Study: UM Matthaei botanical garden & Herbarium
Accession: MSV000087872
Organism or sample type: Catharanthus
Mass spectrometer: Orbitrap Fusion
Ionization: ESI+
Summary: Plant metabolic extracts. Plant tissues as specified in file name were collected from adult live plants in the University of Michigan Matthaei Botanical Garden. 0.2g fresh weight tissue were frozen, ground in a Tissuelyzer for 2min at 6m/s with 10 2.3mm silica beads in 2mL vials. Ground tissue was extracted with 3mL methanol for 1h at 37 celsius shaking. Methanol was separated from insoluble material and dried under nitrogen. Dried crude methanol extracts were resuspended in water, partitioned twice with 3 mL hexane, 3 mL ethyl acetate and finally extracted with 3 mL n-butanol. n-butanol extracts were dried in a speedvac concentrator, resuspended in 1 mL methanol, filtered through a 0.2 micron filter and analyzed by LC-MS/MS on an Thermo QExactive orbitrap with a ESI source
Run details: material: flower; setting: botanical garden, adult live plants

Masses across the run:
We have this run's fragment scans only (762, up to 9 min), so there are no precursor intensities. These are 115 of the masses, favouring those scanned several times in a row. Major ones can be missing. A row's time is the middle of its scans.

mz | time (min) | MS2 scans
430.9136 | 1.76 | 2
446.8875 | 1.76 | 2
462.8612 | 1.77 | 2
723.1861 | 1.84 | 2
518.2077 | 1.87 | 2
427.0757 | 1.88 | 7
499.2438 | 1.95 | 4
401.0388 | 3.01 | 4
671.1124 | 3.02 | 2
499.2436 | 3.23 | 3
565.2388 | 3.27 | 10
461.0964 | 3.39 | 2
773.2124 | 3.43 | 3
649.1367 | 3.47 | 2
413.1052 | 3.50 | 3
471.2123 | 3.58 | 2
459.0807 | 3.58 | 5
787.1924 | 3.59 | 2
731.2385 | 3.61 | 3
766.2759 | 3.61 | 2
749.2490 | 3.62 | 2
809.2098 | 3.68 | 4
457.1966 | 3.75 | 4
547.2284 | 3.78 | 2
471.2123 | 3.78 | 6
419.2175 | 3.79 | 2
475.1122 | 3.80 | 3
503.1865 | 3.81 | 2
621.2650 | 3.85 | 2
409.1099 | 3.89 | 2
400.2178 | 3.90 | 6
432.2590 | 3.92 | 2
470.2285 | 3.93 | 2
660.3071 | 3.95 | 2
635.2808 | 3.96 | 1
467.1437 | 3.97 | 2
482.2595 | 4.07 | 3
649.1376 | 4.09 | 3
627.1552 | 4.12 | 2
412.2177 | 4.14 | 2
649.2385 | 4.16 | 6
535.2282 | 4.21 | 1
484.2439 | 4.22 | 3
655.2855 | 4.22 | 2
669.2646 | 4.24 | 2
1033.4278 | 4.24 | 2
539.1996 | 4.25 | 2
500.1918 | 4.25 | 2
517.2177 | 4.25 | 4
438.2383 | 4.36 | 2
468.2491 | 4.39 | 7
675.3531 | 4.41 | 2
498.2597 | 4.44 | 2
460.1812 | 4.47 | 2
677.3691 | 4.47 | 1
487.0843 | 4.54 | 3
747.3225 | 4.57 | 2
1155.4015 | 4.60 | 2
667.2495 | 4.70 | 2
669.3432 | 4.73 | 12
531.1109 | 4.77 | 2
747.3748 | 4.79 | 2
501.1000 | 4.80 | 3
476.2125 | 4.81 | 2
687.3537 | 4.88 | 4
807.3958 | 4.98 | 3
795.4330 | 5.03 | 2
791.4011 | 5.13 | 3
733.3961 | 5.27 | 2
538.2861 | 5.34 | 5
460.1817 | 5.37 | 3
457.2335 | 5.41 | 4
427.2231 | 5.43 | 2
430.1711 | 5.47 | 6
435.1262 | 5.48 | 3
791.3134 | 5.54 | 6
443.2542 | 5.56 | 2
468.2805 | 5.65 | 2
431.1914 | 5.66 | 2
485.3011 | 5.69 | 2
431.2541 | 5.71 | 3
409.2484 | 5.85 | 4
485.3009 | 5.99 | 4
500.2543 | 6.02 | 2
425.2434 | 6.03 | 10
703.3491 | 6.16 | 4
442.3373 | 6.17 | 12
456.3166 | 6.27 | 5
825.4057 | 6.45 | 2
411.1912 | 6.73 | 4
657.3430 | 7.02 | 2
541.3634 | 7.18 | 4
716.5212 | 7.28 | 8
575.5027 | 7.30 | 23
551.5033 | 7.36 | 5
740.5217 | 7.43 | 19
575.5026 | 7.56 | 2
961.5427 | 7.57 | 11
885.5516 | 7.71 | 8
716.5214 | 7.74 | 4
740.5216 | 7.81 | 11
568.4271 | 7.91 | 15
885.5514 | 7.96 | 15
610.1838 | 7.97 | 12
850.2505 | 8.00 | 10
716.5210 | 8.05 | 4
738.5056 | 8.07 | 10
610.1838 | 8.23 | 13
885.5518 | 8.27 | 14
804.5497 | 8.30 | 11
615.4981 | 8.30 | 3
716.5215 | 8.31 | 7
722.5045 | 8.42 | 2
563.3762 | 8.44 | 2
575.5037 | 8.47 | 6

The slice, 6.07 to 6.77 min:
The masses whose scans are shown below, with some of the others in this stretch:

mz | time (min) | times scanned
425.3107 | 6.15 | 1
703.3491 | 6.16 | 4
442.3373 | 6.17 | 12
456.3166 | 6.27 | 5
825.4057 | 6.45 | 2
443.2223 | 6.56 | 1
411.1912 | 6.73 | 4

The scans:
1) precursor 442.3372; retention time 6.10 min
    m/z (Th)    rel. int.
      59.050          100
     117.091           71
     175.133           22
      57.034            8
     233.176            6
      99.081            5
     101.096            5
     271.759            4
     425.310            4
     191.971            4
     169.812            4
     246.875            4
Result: Likely PPG (7), CC(O)COC(C)COC(C)COC(C)COC(C)COC(C)COC(C)CO (C21H44O8, [M+NH4]+). Confidence 0.86. Class: Organooxygen compounds.
Candidates for C21H44O8 [M+NH4]+, with the chance of each: PPG (7), CC(O)COC(C)COC(C)COC(C)COC(C)COC(C)COC(C)CO, p=0.86; CC(O)COCC(C)OCC(C)OCC(C)OCC(C)OCC(C)OCC(C)O, p=0.03; none of these, p=0.11
Assigned peaks: 57.034 C3H5O+; 59.050 C3H7O+; 99.081 C6H11O+; 101.096 C6H13O+; 117.091 C6H13O2+; 175.133 C9H19O3+; 233.176 C12H25O4+

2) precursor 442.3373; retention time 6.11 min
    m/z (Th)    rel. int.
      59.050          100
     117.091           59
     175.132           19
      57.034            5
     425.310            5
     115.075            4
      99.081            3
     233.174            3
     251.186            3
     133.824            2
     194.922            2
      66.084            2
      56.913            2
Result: Likely PPG (7), CC(O)COC(C)COC(C)COC(C)COC(C)COC(C)COC(C)CO (C21H44O8, [M+NH4]+). Confidence 0.86. Class: Organooxygen compounds.
Candidates for C21H44O8 [M+NH4]+, with the chance of each: PPG (7), CC(O)COC(C)COC(C)COC(C)COC(C)COC(C)COC(C)CO, p=0.86; CC(O)COCC(C)OCC(C)OCC(C)OCC(C)OCC(C)OCC(C)O, p=0.03; none of these, p=0.11
Assigned peaks: 57.034 C3H5O+; 59.050 C3H7O+; 117.091 C6H13O2+; 175.132 C9H19O3+; 425.310 C21H45O8+ (NH3 lost)

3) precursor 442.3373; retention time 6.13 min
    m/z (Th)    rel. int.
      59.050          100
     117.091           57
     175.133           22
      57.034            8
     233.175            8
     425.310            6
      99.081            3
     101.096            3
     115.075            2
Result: Likely PPG (7), CC(O)COC(C)COC(C)COC(C)COC(C)COC(C)COC(C)CO (C21H44O8, [M+NH4]+). Confidence 0.86. Class: Organooxygen compounds.
Candidates for C21H44O8 [M+NH4]+, with the chance of each: PPG (7), CC(O)COC(C)COC(C)COC(C)COC(C)COC(C)COC(C)CO, p=0.86; CC(O)COCC(C)OCC(C)OCC(C)OCC(C)OCC(C)OCC(C)O, p=0.03; none of these, p=0.11
Assigned peaks: 57.034 C3H5O+; 59.050 C3H7O+; 117.091 C6H13O2+; 175.133 C9H19O3+; 233.175 C12H25O4+

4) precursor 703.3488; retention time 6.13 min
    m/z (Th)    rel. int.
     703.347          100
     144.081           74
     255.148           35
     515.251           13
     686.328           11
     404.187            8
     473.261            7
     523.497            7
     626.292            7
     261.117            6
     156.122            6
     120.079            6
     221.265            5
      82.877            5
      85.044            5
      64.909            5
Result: Likely formula C42H46N4O6 ([M+H]+, ion C42H47N4O6+). This scan alone may not settle the call. Confidence 0.81.
Candidates for C42H46N4O6 [M+H]+, with the chance of each: CCC12C=CCN3CCC4(C(=C(C(=O)OC)C1)Nc1cc(O)c(C5C6OC6C67CCC8(Nc9ccccc9C89CCN5C69)C(C(=O)OC)C7)cc14)C32, p=0.07; Melosuavine E, CCC12C=CCN3CCC4(C(=Nc5cc(O)c(C6C=CC7(CC)CC(C(=O)OC)C8=Nc9c(O)cccc9C89CCN6C79)cc54)C(C(=O)OC)C1)C32, p=0.05; CCC12CC(C(=O)OC)=C3Nc4ccccc4C34CCN(C(c3ccc5c(c3)C36CCN7CC=CC8(CC3(C(=O)OC)C(O)(N5)C8C)C76)C3OC31)C42, p=0.03; none of these, p=0.85
Assigned peaks: 144.081 C10H10N+; 404.187 C25H26NO4+; 626.292 C41H40NO5+ (CH7N3O lost); 703.347 precursor

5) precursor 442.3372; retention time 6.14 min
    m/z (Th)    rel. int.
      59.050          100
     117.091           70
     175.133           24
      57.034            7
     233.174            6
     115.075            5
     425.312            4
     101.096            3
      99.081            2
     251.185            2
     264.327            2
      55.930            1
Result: Likely PPG (7), CC(O)COC(C)COC(C)COC(C)COC(C)COC(C)COC(C)CO (C21H44O8, [M+NH4]+). Confidence 0.86. Class: Organooxygen compounds.
Candidates for C21H44O8 [M+NH4]+, with the chance of each: PPG (7), CC(O)COC(C)COC(C)COC(C)COC(C)COC(C)COC(C)CO, p=0.86; CC(O)COCC(C)OCC(C)OCC(C)OCC(C)OCC(C)OCC(C)O, p=0.03; none of these, p=0.11
Assigned peaks: 57.034 C3H5O+; 59.050 C3H7O+; 115.075 C6H11O2+; 117.091 C6H13O2+; 175.133 C9H19O3+; 233.174 C12H25O4+

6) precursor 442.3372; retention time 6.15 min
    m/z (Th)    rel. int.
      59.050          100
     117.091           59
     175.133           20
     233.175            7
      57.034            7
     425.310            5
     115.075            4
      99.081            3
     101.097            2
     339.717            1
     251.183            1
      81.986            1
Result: Likely PPG (7), CC(O)COC(C)COC(C)COC(C)COC(C)COC(C)COC(C)CO (C21H44O8, [M+NH4]+). Confidence 0.86. Class: Organooxygen compounds.
Candidates for C21H44O8 [M+NH4]+, with the chance of each: PPG (7), CC(O)COC(C)COC(C)COC(C)COC(C)COC(C)COC(C)CO, p=0.86; CC(O)COCC(C)OCC(C)OCC(C)OCC(C)OCC(C)OCC(C)O, p=0.03; none of these, p=0.11
Assigned peaks: 57.034 C3H5O+; 59.050 C3H7O+; 115.075 C6H11O2+; 117.091 C6H13O2+; 175.133 C9H19O3+; 233.175 C12H25O4+

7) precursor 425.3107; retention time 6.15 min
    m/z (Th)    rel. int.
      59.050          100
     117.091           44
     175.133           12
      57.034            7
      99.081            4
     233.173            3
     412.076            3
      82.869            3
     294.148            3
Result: Elutes with scan 1, and the two masses fit one molecule, C21H44O8, as [M+NH4]+ there and [M+H]+ here. C21H44O8, seen as [M+H]+. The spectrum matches PPG (7), CC(O)COC(C)COC(C)COC(C)COC(C)COC(C)COC(C)CO (MSI level 2). (Organooxygen compounds).
Assigned peaks: 57.034 C3H5O+; 59.050 C3H7O+; 99.081 C6H11O+; 117.091 C6H13O2+; 175.133 C9H19O3+

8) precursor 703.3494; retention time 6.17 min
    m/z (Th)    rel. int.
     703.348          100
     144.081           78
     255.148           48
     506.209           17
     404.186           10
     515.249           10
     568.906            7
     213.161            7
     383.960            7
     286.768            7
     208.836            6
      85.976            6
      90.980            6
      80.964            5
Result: Likely formula C42H46N4O6 ([M+H]+, ion C42H47N4O6+). This scan alone may not settle the call. Confidence 0.81.
Candidates for C42H46N4O6 [M+H]+, with the chance of each: CCC12C=CCN3CCC4(C(=C(C(=O)OC)C1)Nc1cc(O)c(C5C6OC6C67CCC8(Nc9ccccc9C89CCN5C69)C(C(=O)OC)C7)cc14)C32, p=0.07; Melosuavine E, CCC12C=CCN3CCC4(C(=Nc5cc(O)c(C6C=CC7(CC)CC(C(=O)OC)C8=Nc9c(O)cccc9C89CCN6C79)cc54)C(C(=O)OC)C1)C32, p=0.05; CCC12CC(C(=O)OC)=C3Nc4ccccc4C34CCN(C(c3ccc5c(c3)C36CCN7CC=CC8(CC3(C(=O)OC)C(O)(N5)C8C)C76)C3OC31)C42, p=0.03; none of these, p=0.85
Assigned peaks: 144.081 C10H10N+; 404.186 C25H26NO4+; 703.348 precursor

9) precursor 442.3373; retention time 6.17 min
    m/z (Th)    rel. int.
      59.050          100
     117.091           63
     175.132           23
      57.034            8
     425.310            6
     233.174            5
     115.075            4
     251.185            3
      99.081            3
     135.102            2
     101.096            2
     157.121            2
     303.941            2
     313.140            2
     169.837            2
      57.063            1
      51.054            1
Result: Likely PPG (7), CC(O)COC(C)COC(C)COC(C)COC(C)COC(C)COC(C)CO (C21H44O8, [M+NH4]+). Confidence 0.86. Class: Organooxygen compounds.
Candidates for C21H44O8 [M+NH4]+, with the chance of each: PPG (7), CC(O)COC(C)COC(C)COC(C)COC(C)COC(C)COC(C)CO, p=0.86; CC(O)COCC(C)OCC(C)OCC(C)OCC(C)OCC(C)OCC(C)O, p=0.03; none of these, p=0.11
Assigned peaks: 57.034 C3H5O+; 59.050 C3H7O+; 115.075 C6H11O2+; 117.091 C6H13O2+; 175.132 C9H19O3+; 233.174 C12H25O4+

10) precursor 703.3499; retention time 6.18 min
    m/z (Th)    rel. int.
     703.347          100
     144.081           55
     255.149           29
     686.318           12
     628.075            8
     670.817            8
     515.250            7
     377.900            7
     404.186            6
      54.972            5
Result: Likely formula C42H46N4O6 ([M+H]+, ion C42H47N4O6+). This scan alone may not settle the call. Confidence 0.80.
Candidates for C42H46N4O6 [M+H]+, with the chance of each: CCC12C=CCN3CCC4(C(=C(C(=O)OC)C1)Nc1cc(O)c(C5C6OC6C67CCC8(Nc9ccccc9C89CCN5C69)C(C(=O)OC)C7)cc14)C32, p=0.07; Melosuavine E, CCC12C=CCN3CCC4(C(=Nc5cc(O)c(C6C=CC7(CC)CC(C(=O)OC)C8=Nc9c(O)cccc9C89CCN6C79)cc54)C(C(=O)OC)C1)C32, p=0.05; CCC12CC(C(=O)OC)=C3Nc4ccccc4C34CCN(C(c3ccc5c(c3)C36CCN7CC=CC8(CC3(C(=O)OC)C(O)(N5)C8C)C76)C3OC31)C42, p=0.03; none of these, p=0.85
Assigned peaks: 144.081 C10H10N+; 255.149 C16H19N2O+; 404.186 C25H26NO4+; 703.347 precursor

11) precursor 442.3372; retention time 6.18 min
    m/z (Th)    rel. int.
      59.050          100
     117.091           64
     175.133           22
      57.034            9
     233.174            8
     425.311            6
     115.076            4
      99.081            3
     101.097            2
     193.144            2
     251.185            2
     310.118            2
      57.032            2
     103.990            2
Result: Likely PPG (7), CC(O)COC(C)COC(C)COC(C)COC(C)COC(C)COC(C)CO (C21H44O8, [M+NH4]+). Confidence 0.86. Class: Organooxygen compounds.
Candidates for C21H44O8 [M+NH4]+, with the chance of each: PPG (7), CC(O)COC(C)COC(C)COC(C)COC(C)COC(C)COC(C)CO, p=0.86; CC(O)COCC(C)OCC(C)OCC(C)OCC(C)OCC(C)OCC(C)O, p=0.03; none of these, p=0.11
Assigned peaks: 57.034 C3H5O+; 59.050 C3H7O+; 117.091 C6H13O2+; 175.133 C9H19O3+; 425.311 C21H45O8+ (NH3 lost)

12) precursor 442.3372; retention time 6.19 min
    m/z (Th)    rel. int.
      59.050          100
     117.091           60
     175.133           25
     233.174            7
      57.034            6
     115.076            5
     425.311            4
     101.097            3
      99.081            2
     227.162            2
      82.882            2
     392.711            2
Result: Likely PPG (7), CC(O)COC(C)COC(C)COC(C)COC(C)COC(C)COC(C)CO (C21H44O8, [M+NH4]+). Confidence 0.86. Class: Organooxygen compounds.
Candidates for C21H44O8 [M+NH4]+, with the chance of each: PPG (7), CC(O)COC(C)COC(C)COC(C)COC(C)COC(C)COC(C)CO, p=0.86; CC(O)COCC(C)OCC(C)OCC(C)OCC(C)OCC(C)OCC(C)O, p=0.03; none of these, p=0.11
Assigned peaks: 57.034 C3H5O+; 59.050 C3H7O+; 115.076 C6H11O2+; 117.091 C6H13O2+; 175.133 C9H19O3+; 233.174 C12H25O4+

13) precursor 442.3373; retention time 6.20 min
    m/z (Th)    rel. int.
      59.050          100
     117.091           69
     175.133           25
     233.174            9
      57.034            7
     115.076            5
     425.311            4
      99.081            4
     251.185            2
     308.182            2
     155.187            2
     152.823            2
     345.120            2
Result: Likely PPG (7), CC(O)COC(C)COC(C)COC(C)COC(C)COC(C)COC(C)CO (C21H44O8, [M+NH4]+). Confidence 0.86. Class: Organooxygen compounds.
Candidates for C21H44O8 [M+NH4]+, with the chance of each: PPG (7), CC(O)COC(C)COC(C)COC(C)COC(C)COC(C)COC(C)CO, p=0.86; CC(O)COCC(C)OCC(C)OCC(C)OCC(C)OCC(C)OCC(C)O, p=0.03; none of these, p=0.11
Assigned peaks: 57.034 C3H5O+; 59.050 C3H7O+; 115.076 C6H11O2+; 117.091 C6H13O2+; 175.133 C9H19O3+; 233.174 C12H25O4+; 425.311 C21H45O8+ (NH3 lost)

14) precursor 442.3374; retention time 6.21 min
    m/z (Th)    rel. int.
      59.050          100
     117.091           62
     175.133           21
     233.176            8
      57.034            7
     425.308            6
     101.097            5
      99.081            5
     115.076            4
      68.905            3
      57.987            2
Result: Likely PPG (7), CC(O)COC(C)COC(C)COC(C)COC(C)COC(C)COC(C)CO (C21H44O8, [M+NH4]+). Confidence 0.86. Class: Organooxygen compounds.
Candidates for C21H44O8 [M+NH4]+, with the chance of each: PPG (7), CC(O)COC(C)COC(C)COC(C)COC(C)COC(C)COC(C)CO, p=0.86; CC(O)COCC(C)OCC(C)OCC(C)OCC(C)OCC(C)OCC(C)O, p=0.03; none of these, p=0.11
Assigned peaks: 57.034 C3H5O+; 59.050 C3H7O+; 99.081 C6H11O+; 101.097 C6H13O+; 115.076 C6H11O2+; 117.091 C6H13O2+; 175.133 C9H19O3+; 233.176 C12H25O4+

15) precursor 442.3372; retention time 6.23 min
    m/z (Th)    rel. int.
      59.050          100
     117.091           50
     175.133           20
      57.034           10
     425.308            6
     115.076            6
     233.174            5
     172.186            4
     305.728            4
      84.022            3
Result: Likely PPG (7), CC(O)COC(C)COC(C)COC(C)COC(C)COC(C)COC(C)CO (C21H44O8, [M+NH4]+). Confidence 0.86. Class: Organooxygen compounds.
Candidates for C21H44O8 [M+NH4]+, with the chance of each: PPG (7), CC(O)COC(C)COC(C)COC(C)COC(C)COC(C)COC(C)CO, p=0.86; CC(O)COCC(C)OCC(C)OCC(C)OCC(C)OCC(C)OCC(C)O, p=0.03; none of these, p=0.11
Assigned peaks: 57.034 C3H5O+; 59.050 C3H7O+; 115.076 C6H11O2+; 117.091 C6H13O2+; 175.133 C9H19O3+; 233.174 C12H25O4+

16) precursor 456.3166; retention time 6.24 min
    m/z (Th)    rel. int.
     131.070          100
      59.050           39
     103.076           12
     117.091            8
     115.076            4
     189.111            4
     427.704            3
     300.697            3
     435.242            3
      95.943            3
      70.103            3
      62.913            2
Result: Likely formula C21H42O9 ([M+NH4]+, ion C21H46NO9+). Confidence 0.99. Class: Organooxygen compounds.
Candidates for C21H42O9 [M+NH4]+, with the chance of each: CC(O)COC(C)COC(C)COC(C)COC(C)COC(C)COC(C)C(=O)O (in silico), p=0.15; CC(O)COC(C)COC(C)COC(C)COC(C)COC(C)COCCC(=O)O, p=0.05; none of these, p=0.80
Assigned peaks: 59.050 C3H7O+; 103.076 C5H11O2+; 115.076 C6H11O2+; 117.091 C6H13O2+; 131.070 C6H11O3+; 189.111 C9H17O4+

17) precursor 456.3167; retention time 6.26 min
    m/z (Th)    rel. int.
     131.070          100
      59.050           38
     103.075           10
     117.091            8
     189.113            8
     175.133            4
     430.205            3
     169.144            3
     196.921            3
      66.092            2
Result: Likely formula C21H42O9 ([M+NH4]+, ion C21H46NO9+). Confidence 0.99. Class: Organooxygen compounds.
Candidates for C21H42O9 [M+NH4]+, with the chance of each: CC(O)COC(C)COC(C)COC(C)COC(C)COC(C)COC(C)C(=O)O (in silico), p=0.15; CC(O)COC(C)COC(C)COC(C)COC(C)COC(C)COCCC(=O)O, p=0.05; none of these, p=0.80
Assigned peaks: 59.050 C3H7O+; 103.075 C5H11O2+; 117.091 C6H13O2+; 131.070 C6H11O3+; 175.133 C9H19O3+; 189.113 C9H17O4+

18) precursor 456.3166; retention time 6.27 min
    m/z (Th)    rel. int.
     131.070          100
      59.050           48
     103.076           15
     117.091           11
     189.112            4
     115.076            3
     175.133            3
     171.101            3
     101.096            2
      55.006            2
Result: Likely formula C21H42O9 ([M+NH4]+, ion C21H46NO9+). Confidence 0.99. Class: Organooxygen compounds.
Candidates for C21H42O9 [M+NH4]+, with the chance of each: CC(O)COC(C)COC(C)COC(C)COC(C)COC(C)COC(C)C(=O)O (in silico), p=0.15; CC(O)COC(C)COC(C)COC(C)COC(C)COC(C)COCCC(=O)O, p=0.05; none of these, p=0.80
Assigned peaks: 59.050 C3H7O+; 103.076 C5H11O2+; 117.091 C6H13O2+; 131.070 C6H11O3+; 189.112 C9H17O4+

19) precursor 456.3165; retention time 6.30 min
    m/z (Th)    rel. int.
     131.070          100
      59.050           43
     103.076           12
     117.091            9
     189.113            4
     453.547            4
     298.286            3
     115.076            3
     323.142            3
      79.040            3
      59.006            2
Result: Likely formula C21H42O9 ([M+NH4]+, ion C21H46NO9+). Confidence 0.99. Class: Organooxygen compounds.
Candidates for C21H42O9 [M+NH4]+, with the chance of each: CC(O)COC(C)COC(C)COC(C)COC(C)COC(C)COC(C)C(=O)O (in silico), p=0.15; CC(O)COC(C)COC(C)COC(C)COC(C)COC(C)COCCC(=O)O, p=0.05; none of these, p=0.80
Assigned peaks: 59.050 C3H7O+; 103.076 C5H11O2+; 117.091 C6H13O2+; 131.070 C6H11O3+

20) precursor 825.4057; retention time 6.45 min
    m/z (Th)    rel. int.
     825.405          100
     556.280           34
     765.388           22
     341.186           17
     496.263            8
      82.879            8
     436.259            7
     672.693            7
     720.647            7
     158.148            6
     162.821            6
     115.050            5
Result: Tentatively CCC(=O)CC1CN(C=O)CCc2c([nH]c3ccccc23)C(C(=O)OC)(c2cc3c(cc2OC)N(C)C2C(O)(C(=O)OC)C(OC(C)=O)C4(CC)C=CCN5CCC32C54)C1 (C46H56N4O10, [M+H]+). Confidence 0.51.
Candidates for C46H56N4O10 [M+H]+, with the chance of each: CCC(=O)CC1CN(C=O)CCc2c([nH]c3ccccc23)C(C(=O)OC)(c2cc3c(cc2OC)N(C)C2C(O)(C(=O)OC)C(OC(C)=O)C4(CC)C=CCN5CCC32C54)C1, p=0.51; CCC12C[N+]3([O-])CCc4c([nH]c5ccccc45)C(OC(C)=O)(c4cc5c(cc4OC)N(C)C4C(O)(C(=O)OC)C(OC(C)=O)C6(CC)C=CCN7CCC54C76)CC(C3)C1O2, p=0.06; Vincristine, CCC1(O)CC2CN(CCc3c([nH]c4ccccc34)C(C(=O)OC)(c3cc4c(cc3OC)N(C=O)C3C(O)(C(=O)OC)C(OC(C)=O)C5(CC)C=CCN6CCC43C65)C2)C1, p=0.04; CCC1(O)CC2CN(CCc3c([nH]c4ccccc34)C(C(=O)OC)(c3ccc4c(c3OC)N(C=O)C3C(O)(C(=O)OC)C(OC(C)=O)C5(CC)C=CCN6CCC43C65)C2)C1, p=0.04; none of these, p=0.35
Assigned peaks: 115.050 C4H7N2O2+; 341.186 C20H25N2O3+; 436.259 C26H34N3O3+; 556.280 C33H38N3O5+; 765.388 C44H53N4O8+ (C2H4O2 lost); 825.405 precursor

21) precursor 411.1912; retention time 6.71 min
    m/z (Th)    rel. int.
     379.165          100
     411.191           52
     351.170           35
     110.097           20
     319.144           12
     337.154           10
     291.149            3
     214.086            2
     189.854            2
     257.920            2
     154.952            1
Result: Likely formula C23H26N2O5 ([M+H]+, ion C23H27N2O5+). Confidence 0.98.
Assigned peaks: 110.097 C7H12N+; 319.144 C20H19N2O2+ (C3H8O3 lost); 337.154 C20H21N2O3+ (C3H6O2 lost); 351.170 C21H23N2O3+ (C2H4O2 lost); 379.165 C22H23N2O4+ (CH4O lost); 411.191 precursor

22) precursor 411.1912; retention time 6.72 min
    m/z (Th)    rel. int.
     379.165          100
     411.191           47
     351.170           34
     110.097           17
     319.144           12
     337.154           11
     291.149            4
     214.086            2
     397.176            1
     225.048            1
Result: Likely formula C23H26N2O5 ([M+H]+, ion C23H27N2O5+). Confidence 0.98.
Assigned peaks: 110.097 C7H12N+; 319.144 C20H19N2O2+ (C3H8O3 lost); 337.154 C20H21N2O3+ (C3H6O2 lost); 351.170 C21H23N2O3+ (C2H4O2 lost); 379.165 C22H23N2O4+ (CH4O lost); 411.191 precursor

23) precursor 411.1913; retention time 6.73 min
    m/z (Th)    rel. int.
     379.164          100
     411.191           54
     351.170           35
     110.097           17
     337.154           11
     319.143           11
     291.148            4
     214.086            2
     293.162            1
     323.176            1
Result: Likely formula C23H26N2O5 ([M+H]+, ion C23H27N2O5+). Confidence 0.98.
Assigned peaks: 110.097 C7H12N+; 337.154 C20H21N2O3+ (C3H6O2 lost); 351.170 C21H23N2O3+ (C2H4O2 lost); 379.164 C22H23N2O4+ (CH4O lost); 411.191 precursor

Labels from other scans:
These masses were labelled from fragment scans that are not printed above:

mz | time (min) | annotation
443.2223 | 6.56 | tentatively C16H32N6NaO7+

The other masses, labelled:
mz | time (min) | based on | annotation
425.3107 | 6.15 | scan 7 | putatively PPG (7), C21H44O8 [M+H]+, usually a lab contaminant
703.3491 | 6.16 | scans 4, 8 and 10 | probably C42H46N4O6 [M+H]+
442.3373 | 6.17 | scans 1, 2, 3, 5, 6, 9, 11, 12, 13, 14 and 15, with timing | probably [M+NH4]+ of the molecule that gives 425.3107 (putatively PPG (7)), usually a lab contaminant
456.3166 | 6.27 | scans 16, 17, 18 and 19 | probably C21H42O9 [M+NH4]+
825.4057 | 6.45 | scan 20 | tentatively CCC(=O)CC1CN(C=O)CCc2c([nH]c3ccccc23)C(C(=O)OC)(c2cc3c(cc2OC)N(C)C2C(O)(C(=O)OC)C(OC(C)=O)C4(CC)C=CCN5CCC32C54)C1, C46H56N4O10 [M+H]+
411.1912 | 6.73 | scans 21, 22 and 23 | probably C23H26N2O5 [M+H]+

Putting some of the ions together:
- At 6.15 min, 2 masses probably come from one molecule, putatively PPG (7) (C21H44O8), usually a lab contaminant: 425.3107 [M+H]+ and 442.3373 [M+NH4]+.